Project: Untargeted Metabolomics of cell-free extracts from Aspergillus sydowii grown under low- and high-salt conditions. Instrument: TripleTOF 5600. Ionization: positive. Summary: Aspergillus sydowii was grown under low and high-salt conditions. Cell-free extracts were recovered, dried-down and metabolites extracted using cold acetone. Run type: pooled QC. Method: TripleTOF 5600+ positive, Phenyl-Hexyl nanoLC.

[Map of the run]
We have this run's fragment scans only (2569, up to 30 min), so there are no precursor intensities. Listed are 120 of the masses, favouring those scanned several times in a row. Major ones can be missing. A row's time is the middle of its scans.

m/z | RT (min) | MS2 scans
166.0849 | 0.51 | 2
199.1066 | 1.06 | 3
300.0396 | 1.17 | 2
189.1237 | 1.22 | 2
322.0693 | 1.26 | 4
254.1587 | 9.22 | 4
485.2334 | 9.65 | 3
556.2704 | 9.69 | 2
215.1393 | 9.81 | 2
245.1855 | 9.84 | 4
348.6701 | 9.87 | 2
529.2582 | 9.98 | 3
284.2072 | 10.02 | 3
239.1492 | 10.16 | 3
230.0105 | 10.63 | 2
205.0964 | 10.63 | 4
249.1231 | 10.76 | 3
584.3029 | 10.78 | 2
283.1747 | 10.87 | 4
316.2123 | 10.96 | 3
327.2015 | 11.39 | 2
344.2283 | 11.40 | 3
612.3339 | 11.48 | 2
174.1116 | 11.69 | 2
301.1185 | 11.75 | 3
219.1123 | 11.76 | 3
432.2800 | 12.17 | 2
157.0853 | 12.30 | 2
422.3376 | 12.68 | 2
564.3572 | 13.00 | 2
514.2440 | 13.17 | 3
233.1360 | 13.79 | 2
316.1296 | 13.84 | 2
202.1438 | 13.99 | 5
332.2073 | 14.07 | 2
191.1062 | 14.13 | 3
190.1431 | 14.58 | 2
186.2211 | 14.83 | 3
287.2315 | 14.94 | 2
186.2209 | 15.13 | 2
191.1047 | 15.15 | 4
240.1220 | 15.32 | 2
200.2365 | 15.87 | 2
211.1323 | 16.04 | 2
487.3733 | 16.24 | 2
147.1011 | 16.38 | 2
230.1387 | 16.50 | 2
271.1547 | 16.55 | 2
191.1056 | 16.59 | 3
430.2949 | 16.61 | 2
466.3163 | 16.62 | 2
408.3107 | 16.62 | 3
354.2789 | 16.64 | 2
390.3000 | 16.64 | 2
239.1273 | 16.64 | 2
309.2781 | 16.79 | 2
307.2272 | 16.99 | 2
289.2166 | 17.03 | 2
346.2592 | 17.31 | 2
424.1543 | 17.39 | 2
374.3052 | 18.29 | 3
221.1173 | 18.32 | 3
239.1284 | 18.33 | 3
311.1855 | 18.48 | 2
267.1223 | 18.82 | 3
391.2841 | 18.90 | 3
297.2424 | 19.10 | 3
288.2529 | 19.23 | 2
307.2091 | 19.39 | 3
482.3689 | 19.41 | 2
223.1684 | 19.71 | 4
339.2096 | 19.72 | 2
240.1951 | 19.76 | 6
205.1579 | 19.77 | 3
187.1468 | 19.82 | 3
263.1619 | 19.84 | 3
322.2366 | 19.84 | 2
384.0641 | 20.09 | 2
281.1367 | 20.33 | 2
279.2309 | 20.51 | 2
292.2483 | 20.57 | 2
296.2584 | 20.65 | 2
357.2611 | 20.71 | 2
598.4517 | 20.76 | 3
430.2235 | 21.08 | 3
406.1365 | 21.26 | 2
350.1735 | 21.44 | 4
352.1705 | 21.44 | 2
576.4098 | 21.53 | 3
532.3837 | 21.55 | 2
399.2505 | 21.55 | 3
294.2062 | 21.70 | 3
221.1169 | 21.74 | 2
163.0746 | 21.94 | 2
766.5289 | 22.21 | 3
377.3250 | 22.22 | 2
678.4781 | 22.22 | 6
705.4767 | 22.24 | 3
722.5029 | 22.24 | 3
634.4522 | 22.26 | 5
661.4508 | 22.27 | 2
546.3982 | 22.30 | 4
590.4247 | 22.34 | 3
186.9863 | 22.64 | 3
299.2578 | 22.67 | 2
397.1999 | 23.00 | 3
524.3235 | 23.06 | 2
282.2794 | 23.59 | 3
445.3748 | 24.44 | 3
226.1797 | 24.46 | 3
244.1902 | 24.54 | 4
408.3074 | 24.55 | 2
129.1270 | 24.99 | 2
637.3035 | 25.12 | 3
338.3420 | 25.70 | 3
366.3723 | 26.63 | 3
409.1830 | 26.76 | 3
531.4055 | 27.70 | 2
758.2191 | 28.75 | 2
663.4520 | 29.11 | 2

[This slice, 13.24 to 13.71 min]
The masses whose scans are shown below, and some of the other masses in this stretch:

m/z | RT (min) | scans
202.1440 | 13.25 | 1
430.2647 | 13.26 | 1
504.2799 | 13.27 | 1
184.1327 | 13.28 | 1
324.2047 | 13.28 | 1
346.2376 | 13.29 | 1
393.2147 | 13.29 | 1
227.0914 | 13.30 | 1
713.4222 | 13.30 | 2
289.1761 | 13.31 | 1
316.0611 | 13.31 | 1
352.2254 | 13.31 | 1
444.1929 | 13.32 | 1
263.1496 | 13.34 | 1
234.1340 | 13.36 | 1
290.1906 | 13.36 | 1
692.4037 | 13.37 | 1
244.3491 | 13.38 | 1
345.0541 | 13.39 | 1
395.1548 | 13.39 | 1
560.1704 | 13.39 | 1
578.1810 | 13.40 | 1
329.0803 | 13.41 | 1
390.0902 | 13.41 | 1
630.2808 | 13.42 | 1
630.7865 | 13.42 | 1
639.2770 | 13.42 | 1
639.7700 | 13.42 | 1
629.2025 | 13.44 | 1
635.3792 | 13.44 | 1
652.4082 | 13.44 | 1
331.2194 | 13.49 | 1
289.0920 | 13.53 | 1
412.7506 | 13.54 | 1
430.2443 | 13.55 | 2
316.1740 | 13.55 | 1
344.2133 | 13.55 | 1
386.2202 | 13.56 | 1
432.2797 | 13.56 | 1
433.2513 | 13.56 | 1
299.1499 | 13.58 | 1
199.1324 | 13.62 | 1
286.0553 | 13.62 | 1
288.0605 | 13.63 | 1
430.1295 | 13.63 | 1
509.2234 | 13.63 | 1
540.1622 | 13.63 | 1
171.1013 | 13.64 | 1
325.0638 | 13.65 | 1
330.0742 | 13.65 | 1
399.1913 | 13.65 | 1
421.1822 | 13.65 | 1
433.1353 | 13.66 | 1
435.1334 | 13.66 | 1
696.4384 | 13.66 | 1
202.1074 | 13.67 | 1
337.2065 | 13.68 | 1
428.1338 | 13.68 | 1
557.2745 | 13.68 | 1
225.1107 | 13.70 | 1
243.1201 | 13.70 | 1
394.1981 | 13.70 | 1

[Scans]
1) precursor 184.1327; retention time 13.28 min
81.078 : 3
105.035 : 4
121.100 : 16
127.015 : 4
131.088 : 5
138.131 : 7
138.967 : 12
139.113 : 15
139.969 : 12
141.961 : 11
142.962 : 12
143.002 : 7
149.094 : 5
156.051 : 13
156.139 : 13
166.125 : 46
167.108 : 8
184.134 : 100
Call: Likely formula C10H17NO2 ([M+H]+, ion C10H18NO2+).

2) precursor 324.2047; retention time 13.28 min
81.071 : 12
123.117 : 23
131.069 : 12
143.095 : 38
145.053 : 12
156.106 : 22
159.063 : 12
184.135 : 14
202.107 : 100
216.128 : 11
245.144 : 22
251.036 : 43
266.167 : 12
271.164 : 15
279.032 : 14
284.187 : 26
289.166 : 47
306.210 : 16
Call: Low-mass fragments fit 123.117 C9H15+, 81.071 C6H9+. No confident formula. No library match.

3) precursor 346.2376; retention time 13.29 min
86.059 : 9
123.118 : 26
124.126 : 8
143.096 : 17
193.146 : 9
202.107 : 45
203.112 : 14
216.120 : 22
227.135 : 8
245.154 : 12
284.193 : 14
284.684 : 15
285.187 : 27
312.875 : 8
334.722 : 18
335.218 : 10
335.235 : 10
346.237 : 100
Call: Low-mass fragments fit 123.118 C9H15+, 86.059 C4H8NO+. No confident formula. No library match.

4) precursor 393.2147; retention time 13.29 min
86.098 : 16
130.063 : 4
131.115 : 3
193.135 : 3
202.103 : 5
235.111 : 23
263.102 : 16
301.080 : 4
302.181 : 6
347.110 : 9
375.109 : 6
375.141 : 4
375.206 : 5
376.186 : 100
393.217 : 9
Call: Low-mass fragments fit 86.098 C5H12N+. Possible markers: 86.098 (leucine or isoleucine immonium). Formula candidates: C19H29N4O5+, score 0.18. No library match.

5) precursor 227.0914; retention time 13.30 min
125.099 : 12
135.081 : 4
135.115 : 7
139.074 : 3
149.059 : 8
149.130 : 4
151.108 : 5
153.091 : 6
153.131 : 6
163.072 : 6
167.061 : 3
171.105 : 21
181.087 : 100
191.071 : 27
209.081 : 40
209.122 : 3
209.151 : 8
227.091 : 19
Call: Likely formula C11H14O5 ([M+H]+, ion C11H15O5+). Estimated probability 0.93.
Annotated peaks: 149.059 C9H9O2+; 153.091 C9H13O2+; 181.087 C10H13O3+; 191.071 C11H11O3+; 209.081 C11H13O4+; 227.091 C11H15O5+ (precursor)

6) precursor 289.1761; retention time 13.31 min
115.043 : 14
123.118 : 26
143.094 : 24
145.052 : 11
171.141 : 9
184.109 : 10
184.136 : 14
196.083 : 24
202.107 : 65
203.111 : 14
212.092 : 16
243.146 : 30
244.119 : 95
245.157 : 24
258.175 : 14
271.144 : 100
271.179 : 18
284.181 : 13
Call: Neutral losses: C2H7N to 244.119. Low-mass fragments fit 123.118 C9H15+. Formula candidates: C13H25N2O5+, score 0.16. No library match.

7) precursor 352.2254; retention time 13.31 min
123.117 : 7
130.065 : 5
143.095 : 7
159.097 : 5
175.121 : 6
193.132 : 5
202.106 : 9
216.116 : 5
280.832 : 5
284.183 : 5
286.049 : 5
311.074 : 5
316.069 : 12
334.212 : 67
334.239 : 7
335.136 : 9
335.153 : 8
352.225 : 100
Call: Formula candidates: C16H35NO5P+, score 0.33. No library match.

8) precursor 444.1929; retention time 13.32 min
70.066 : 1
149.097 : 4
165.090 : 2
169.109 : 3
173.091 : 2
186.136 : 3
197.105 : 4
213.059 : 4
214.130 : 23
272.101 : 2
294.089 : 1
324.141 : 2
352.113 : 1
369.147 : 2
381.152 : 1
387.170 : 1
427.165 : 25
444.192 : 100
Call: Likely formula C18H29N5O6S ([M+H]+, ion C18H30N5O6S+). Estimated probability 0.97.
Annotated peaks: 70.066 C4H8N+; 149.097 C10H13O+; 169.109 C7H13N4O+; 186.136 C7H16N5O+; 213.059 C10H13O3S+; 214.130 C8H16N5O2+; 324.141 C15H22N3O3S+; 369.147 C17H25N2O5S+; 387.170 C16H27N4O5S+; 427.165 C18H27N4O6S+; 444.192 C18H30N5O6S+ (precursor)

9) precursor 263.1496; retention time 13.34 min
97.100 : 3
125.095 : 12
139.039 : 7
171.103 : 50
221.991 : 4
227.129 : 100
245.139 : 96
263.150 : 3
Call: Likely formula C12H22O6 ([M+H]+, ion C12H23O6+). Estimated probability 0.95.
Annotated peaks: 125.095 C8H13O+; 139.039 C7H7O3+; 171.103 C9H15O3+; 227.129 C12H19O4+; 245.139 C12H21O5+; 263.150 C12H23O6+ (precursor)

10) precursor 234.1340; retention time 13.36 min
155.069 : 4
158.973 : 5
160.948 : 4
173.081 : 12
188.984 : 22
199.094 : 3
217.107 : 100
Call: Neutral losses: NH3 to 217.107. Formula candidates: C10H20NO5+, score 0.64. If right, neutral C10H19NO5, [M+H]+. Assuming C10H20NO5+: assigned ions: 217.107 C10H17O5+, 173.081 C8H13O4+, 155.069 C8H11O3+. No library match.

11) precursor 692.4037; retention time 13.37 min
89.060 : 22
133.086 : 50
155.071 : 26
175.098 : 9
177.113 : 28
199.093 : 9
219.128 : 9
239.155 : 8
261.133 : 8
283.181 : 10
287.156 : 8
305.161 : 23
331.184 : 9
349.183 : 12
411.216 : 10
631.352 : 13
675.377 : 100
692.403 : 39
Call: Likely formula C30H58O16 ([M+NH4]+, ion C30H62NO16+). Estimated probability 0.88.
Candidates for C30H58O16 [M+NH4]+, with the chance of each: OCCOCCOCCOCCOCCOCCOC1COC2C(OCCOCCOCCOCCOCCOCCO)COC12 (in silico), p=8%; O=C(O)CCCCC(=O)OCCOCCOCCOCCOCCOCCOCCOCCOCCOCCOCCOCCO, p=4%; O=C(CCCCC(=O)OCCOCCOCCOCCOCCOCCO)OCCOCCOCCOCCOCCOCCO (in silico), p=3%; not listed, p=85%
Annotated peaks: 89.060 C4H9O2+; 133.086 C6H13O3+; 155.071 C8H11O3+; 175.098 C8H15O4+; 177.113 C8H17O4+; 261.133 C12H21O6+; 305.161 C14H25O7+; 631.352 C28H55O15+; 675.377 C30H59O16+; 692.403 C30H62NO16+ (precursor)

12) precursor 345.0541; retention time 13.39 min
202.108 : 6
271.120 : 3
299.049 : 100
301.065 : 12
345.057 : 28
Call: Neutral losses: CO2 to 301.065, CH2O2 to 299.049. No confident formula. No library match.

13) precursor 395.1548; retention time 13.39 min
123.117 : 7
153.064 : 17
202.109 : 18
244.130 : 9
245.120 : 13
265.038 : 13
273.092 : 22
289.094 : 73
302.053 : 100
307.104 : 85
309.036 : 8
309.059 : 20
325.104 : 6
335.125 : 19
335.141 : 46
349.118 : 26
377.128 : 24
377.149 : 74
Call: Ion formula probably C22H23N2O5+. Estimated probability 0.56.
Annotated peaks: 123.117 C9H15+; 202.109 C9H16NO4+; 273.092 C19H13O2+; 335.141 C20H19N2O3+; 349.118 C20H17N2O4+; 377.149 C22H21N2O4+

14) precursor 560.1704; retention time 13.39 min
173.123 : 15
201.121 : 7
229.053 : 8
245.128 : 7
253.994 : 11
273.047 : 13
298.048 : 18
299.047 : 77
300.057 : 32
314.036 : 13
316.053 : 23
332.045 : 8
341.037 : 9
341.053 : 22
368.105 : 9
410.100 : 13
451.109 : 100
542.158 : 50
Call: Formula candidates: C26H30N3O9S+, score 0.11. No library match.

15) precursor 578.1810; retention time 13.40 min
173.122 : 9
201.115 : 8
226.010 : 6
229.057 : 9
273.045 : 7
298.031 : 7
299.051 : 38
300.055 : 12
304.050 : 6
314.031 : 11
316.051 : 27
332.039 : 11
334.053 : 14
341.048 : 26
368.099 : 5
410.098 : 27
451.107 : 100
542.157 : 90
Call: Formula candidates: C34H28NO8+, score 0.15. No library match.

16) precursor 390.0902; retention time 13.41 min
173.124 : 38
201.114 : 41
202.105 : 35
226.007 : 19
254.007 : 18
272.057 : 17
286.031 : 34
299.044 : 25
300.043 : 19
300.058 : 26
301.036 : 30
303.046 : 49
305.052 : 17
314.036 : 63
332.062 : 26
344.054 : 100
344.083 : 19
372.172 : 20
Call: Formula candidates: C18H17FN3O4S+, score 0.12. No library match.

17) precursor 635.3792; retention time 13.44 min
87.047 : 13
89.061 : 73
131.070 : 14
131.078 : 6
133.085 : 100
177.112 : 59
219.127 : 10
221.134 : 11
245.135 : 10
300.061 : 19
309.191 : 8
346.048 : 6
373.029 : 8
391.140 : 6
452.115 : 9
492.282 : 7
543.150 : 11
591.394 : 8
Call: [M+H]+ of C28H58O15; best candidate, uncertain: HO-PEG14-OH, OCCOCCOCCOCCOCCOCCOCCOCCOCCOCCOCCOCCOCCOCCO. Estimated probability 0.64.
Candidates for C28H58O15 [M+H]+, with the chance of each: HO-PEG14-OH, OCCOCCOCCOCCOCCOCCOCCOCCOCCOCCOCCOCCOCCOCCO, p=64%; not listed, p=36%
Annotated peaks: 89.061 C4H9O2+; 131.070 C6H11O3+; 133.085 C6H13O3+; 177.112 C8H17O4+; 221.134 C17H17+; 245.135 C19H17+; 309.191 C14H29O7+

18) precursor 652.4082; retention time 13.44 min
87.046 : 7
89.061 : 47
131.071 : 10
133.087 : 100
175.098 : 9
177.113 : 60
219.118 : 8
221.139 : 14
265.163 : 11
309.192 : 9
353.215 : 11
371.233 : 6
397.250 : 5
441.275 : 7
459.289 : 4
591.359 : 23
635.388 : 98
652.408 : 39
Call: Comes out with scan 17, and together they fit one molecule, C28H58O15, as [M+H]+ there and [M+NH4]+ here. Likely HO-PEG14-OH, OCCOCCOCCOCCOCCOCCOCCOCCOCCOCCOCCOCCOCCOCCO (C28H58O15, [M+NH4]+). Estimated probability 0.84.
Candidates for C28H58O15 [M+NH4]+, with the chance of each: HO-PEG14-OH, OCCOCCOCCOCCOCCOCCOCCOCCOCCOCCOCCOCCOCCOCCO, p=84%; not listed, p=16%
Annotated peaks: 87.046 C4H7O2+; 89.061 C4H9O2+; 131.071 C6H11O3+; 133.087 C6H13O3+; 175.098 C8H15O4+; 177.113 C8H17O4+; 219.118 C17H15+; 221.139 C10H21O5+; 265.163 C12H25O6+; 309.192 C14H29O7+; 591.359 C26H55O14+; 635.388 C28H59O15+; 652.408 C28H62NO15+ (precursor)

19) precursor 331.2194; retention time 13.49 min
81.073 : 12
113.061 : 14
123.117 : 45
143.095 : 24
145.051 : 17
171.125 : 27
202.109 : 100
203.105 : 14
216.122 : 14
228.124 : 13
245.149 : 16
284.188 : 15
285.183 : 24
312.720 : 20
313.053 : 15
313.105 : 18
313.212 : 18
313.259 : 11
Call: Neutral losses: H2O to 313.212. Formula candidates: C16H31N2O5+, score 0.55. If right, neutral C16H30N2O5, [M+H]+. Assuming C16H31N2O5+: fragments: 313.212 C16H29N2O4+, 285.183 C14H25N2O4+, 284.188 C15H26NO4+, 245.149 C11H21N2O4+, 228.124 C11H18NO4+, 216.122 C10H18NO4+, 202.109 C9H16NO4+, 145.051 C6H9O4+, 123.117 C9H15+, 113.061 C6H9O2+. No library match.

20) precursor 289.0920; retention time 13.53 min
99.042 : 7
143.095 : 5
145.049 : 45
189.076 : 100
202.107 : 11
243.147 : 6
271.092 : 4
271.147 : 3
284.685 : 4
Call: Ion formula probably C12H17O8+. This ion alone may not settle the call. Estimated probability 0.83.
Annotated peaks: 145.049 C6H9O4+; 189.076 C8H13O5+

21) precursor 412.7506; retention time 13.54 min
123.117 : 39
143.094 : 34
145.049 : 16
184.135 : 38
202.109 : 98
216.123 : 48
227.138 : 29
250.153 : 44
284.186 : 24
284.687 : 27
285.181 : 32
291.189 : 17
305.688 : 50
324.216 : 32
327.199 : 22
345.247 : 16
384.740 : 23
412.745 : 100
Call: Low-mass fragments fit 123.117 C9H15+. No confident formula. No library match.

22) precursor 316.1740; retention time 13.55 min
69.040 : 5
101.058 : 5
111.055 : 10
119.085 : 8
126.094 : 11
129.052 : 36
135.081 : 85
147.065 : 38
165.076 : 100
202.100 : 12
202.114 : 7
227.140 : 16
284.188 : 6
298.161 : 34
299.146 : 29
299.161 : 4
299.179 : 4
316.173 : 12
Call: Likely formula C15H22O6 ([M+NH4]+, ion C15H26NO6+). This scan alone may not settle the call. Estimated probability 0.90.
Annotated peaks: 119.085 C9H11+; 135.081 C9H11O+; 147.065 C6H11O4+; 165.076 C6H13O5+; 316.173 C15H26NO6+ (precursor)

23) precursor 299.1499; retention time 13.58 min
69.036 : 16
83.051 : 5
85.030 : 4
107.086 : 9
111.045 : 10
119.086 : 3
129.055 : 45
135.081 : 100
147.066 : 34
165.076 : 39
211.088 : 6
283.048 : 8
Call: Likely formula C15H22O6 ([M+H]+, ion C15H23O6+). Estimated probability 0.93.
Candidates for C15H22O6 [M+H]+, with the chance of each: Cc1ccc(C2OC(CO)C(O)C(C(O)CO)O2)cc1C, p=7%; CCC1(c2ccccc2)OC(C(O)CO)C(C(O)CO)O1, p=3%; not listed, p=90%
Annotated peaks: 83.051 C5H7O+; 107.086 C8H11+; 111.045 C6H7O2+; 129.055 C6H9O3+; 135.081 C9H11O+; 147.066 C6H11O4+; 165.076 C6H13O5+

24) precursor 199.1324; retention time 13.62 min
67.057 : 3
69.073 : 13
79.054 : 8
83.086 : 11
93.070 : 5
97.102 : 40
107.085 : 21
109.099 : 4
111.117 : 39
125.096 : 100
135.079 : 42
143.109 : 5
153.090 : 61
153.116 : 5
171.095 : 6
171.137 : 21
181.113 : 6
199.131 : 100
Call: The ion is C11H19O3+. Estimated probability 1.00.
Annotated peaks: 79.054 C6H7+; 83.086 C6H11+; 93.070 C7H9+; 97.102 C7H13+; 107.085 C8H11+; 111.117 C8H15+; 125.096 C8H13O+; 153.090 C9H13O2+; 171.137 C10H19O2+; 199.131 C11H19O3+ (precursor)

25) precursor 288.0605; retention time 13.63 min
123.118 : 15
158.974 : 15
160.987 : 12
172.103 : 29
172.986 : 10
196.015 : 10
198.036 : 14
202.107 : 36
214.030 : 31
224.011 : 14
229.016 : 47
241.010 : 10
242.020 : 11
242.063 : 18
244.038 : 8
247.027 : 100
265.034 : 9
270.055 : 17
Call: Neutral losses: C2H6O to 242.020. No confident formula. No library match.

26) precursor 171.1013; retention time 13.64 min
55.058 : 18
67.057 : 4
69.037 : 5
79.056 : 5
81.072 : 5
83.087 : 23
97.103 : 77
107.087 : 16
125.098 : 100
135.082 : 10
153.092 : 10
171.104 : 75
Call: The ion is C9H15O3+. Estimated probability 0.98.
Candidates for C9H14O3 [M+H]+, with the chance of each: 3-butyl-3-methyloxolane-2,5-dione, CCCCC1(C)CC(=O)OC1=O, p=5%; 3,3,4,4-tetramethyloxane-2,6-dione, CC1(C)CC(=O)OC(=O)C1(C)C, p=5%; 3-methyl-3-propyloxane-2,6-dione, CCCC1(C)CCC(=O)OC1=O, p=3%; not listed, p=87%
Annotated peaks: 83.087 C6H11+; 107.087 C8H11+; 125.098 C8H13O+; 135.082 C9H11O+; 153.092 C9H13O2+; 171.104 C9H15O3+ (precursor)

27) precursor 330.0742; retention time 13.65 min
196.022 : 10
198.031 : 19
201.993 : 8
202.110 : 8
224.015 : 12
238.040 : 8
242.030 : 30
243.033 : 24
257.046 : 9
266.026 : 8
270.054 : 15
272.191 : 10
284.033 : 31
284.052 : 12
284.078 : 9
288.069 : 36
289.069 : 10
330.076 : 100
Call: Neutral losses: C2H6O to 284.033, C2H4O2 to 270.054, C5H8O4 to 198.031. No confident formula. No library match.

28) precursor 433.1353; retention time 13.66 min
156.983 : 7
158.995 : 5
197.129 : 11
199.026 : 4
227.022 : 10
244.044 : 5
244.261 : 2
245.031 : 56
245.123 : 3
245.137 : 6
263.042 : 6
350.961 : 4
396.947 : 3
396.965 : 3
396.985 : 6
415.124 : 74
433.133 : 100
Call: Neutral losses: H2O to 415.124. Formula candidates: C20H25N4O3S2+, score 0.13. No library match.

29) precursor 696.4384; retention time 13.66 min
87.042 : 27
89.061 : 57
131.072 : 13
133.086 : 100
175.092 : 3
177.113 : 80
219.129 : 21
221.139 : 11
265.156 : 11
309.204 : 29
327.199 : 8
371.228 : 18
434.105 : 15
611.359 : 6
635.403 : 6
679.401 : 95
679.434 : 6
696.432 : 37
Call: Likely HO-PEG15-OH, OCCOCCOCCOCCOCCOCCOCCOCCOCCOCCOCCOCCOCCOCCOCCO (C30H62O16, [M+NH4]+). This scan alone may not settle the call. Estimated probability 0.72.
Candidates for C30H62O16 [M+NH4]+, with the chance of each: HO-PEG15-OH, OCCOCCOCCOCCOCCOCCOCCOCCOCCOCCOCCOCCOCCOCCOCCO, p=72%; not listed, p=28%
Annotated peaks: 89.061 C4H9O2+; 131.072 C6H11O3+; 133.086 C6H13O3+; 177.113 C8H17O4+; 221.139 C10H21O5+; 309.204 C18H29O4+; 371.228 C16H35O9+; 611.359 C29H55O13+; 696.432 C30H66NO16+ (precursor)

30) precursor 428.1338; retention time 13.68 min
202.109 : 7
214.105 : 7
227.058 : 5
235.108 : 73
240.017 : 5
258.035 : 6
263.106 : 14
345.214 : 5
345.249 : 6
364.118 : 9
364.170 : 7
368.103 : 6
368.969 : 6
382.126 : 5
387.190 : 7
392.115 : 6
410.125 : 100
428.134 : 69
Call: Ion formula probably C22H22NO8+. Estimated probability 0.63.
Candidates for C22H23NO9 [M+H-H2O]+, with the chance of each: Azicemicin B, COc1c(O)cc2c(OC)c3c(c(O)c2c1O)C(=O)CC1CC(O)(C2CN2)CC(=O)C31O, p=20%; not listed, p=80%
Annotated peaks: 263.106 C18H15O2+; 364.118 C21H18NO5+; 382.126 C21H20NO6+; 392.115 C22H18NO6+; 410.125 C22H20NO7+; 428.134 C22H22NO8+ (precursor)

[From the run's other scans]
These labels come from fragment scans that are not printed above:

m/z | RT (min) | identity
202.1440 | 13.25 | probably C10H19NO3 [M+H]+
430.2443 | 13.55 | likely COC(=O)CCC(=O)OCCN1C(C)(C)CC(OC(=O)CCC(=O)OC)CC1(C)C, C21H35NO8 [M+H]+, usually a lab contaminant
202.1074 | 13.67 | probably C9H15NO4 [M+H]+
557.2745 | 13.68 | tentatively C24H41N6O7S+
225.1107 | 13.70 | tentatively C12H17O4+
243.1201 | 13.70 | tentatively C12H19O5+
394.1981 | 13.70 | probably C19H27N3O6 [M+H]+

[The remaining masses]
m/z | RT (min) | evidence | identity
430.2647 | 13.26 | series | likely an ethoxylated polymer, in a series 44.026 Da apart in neutral mass
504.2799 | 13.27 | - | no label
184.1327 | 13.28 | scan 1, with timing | probably [M+H-H2O]+ of the molecule that gives 202.1440 (C10H19NO3)
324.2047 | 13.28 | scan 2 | no label
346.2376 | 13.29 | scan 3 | no label
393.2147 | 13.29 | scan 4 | no label
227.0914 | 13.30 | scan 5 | probably C11H14O5 [M+H]+
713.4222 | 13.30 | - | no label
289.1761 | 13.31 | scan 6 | no label
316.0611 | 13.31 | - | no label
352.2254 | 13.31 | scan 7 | no label
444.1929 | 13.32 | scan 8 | probably C18H29N5O6S [M+H]+
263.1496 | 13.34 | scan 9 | probably C12H22O6 [M+H]+
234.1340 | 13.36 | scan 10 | no label
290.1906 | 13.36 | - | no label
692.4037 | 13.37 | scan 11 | probably C30H58O16 [M+NH4]+
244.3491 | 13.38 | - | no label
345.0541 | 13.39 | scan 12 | no label
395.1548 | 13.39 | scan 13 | tentatively C22H23N2O5+
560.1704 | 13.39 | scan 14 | no label
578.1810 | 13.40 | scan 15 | no label
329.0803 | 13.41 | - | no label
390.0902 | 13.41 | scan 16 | no label
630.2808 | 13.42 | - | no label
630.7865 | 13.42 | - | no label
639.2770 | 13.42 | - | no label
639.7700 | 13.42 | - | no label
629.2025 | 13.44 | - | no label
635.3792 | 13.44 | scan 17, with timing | probably [M+H]+ of the molecule that gives 652.4082 (likely HO-PEG14-OH), usually a lab contaminant
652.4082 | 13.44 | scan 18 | likely HO-PEG14-OH, C28H58O15 [M+NH4]+, usually a lab contaminant
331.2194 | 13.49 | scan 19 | no label
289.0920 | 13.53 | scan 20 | tentatively C12H17O8+
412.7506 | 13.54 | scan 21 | no label
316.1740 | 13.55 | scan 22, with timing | probably [M+NH4]+ of the molecule that gives 299.1499 (C15H22O6)
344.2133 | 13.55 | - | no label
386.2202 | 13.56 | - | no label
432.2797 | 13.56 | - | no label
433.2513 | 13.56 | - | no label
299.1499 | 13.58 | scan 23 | probably C15H22O6 [M+H]+
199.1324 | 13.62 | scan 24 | C11H19O3+
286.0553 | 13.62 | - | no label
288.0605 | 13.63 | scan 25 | no label
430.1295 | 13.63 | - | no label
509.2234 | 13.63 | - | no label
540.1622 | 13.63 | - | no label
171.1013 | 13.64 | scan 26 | C9H15O3+
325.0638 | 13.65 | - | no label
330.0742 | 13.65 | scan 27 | no label
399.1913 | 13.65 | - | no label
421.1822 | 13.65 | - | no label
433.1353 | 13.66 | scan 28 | no label
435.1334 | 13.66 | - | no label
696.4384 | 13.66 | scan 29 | likely HO-PEG15-OH, C30H62O16 [M+NH4]+, usually a lab contaminant
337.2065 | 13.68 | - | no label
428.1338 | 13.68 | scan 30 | tentatively C22H22NO8+

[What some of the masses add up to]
- At 13.25 min, 2 masses probably come from one molecule, C10H19NO3: 202.1440 [M+H]+ and 184.1327 [M+H-H2O]+.
- At 13.44 min, 2 masses probably come from one molecule, likely HO-PEG14-OH (C28H58O15), usually a lab contaminant: 652.4082 [M+NH4]+ and 635.3792 [M+H]+.
- At 13.58 min, 2 masses probably come from one molecule, C15H22O6: 299.1499 [M+H]+ and 316.1740 [M+NH4]+.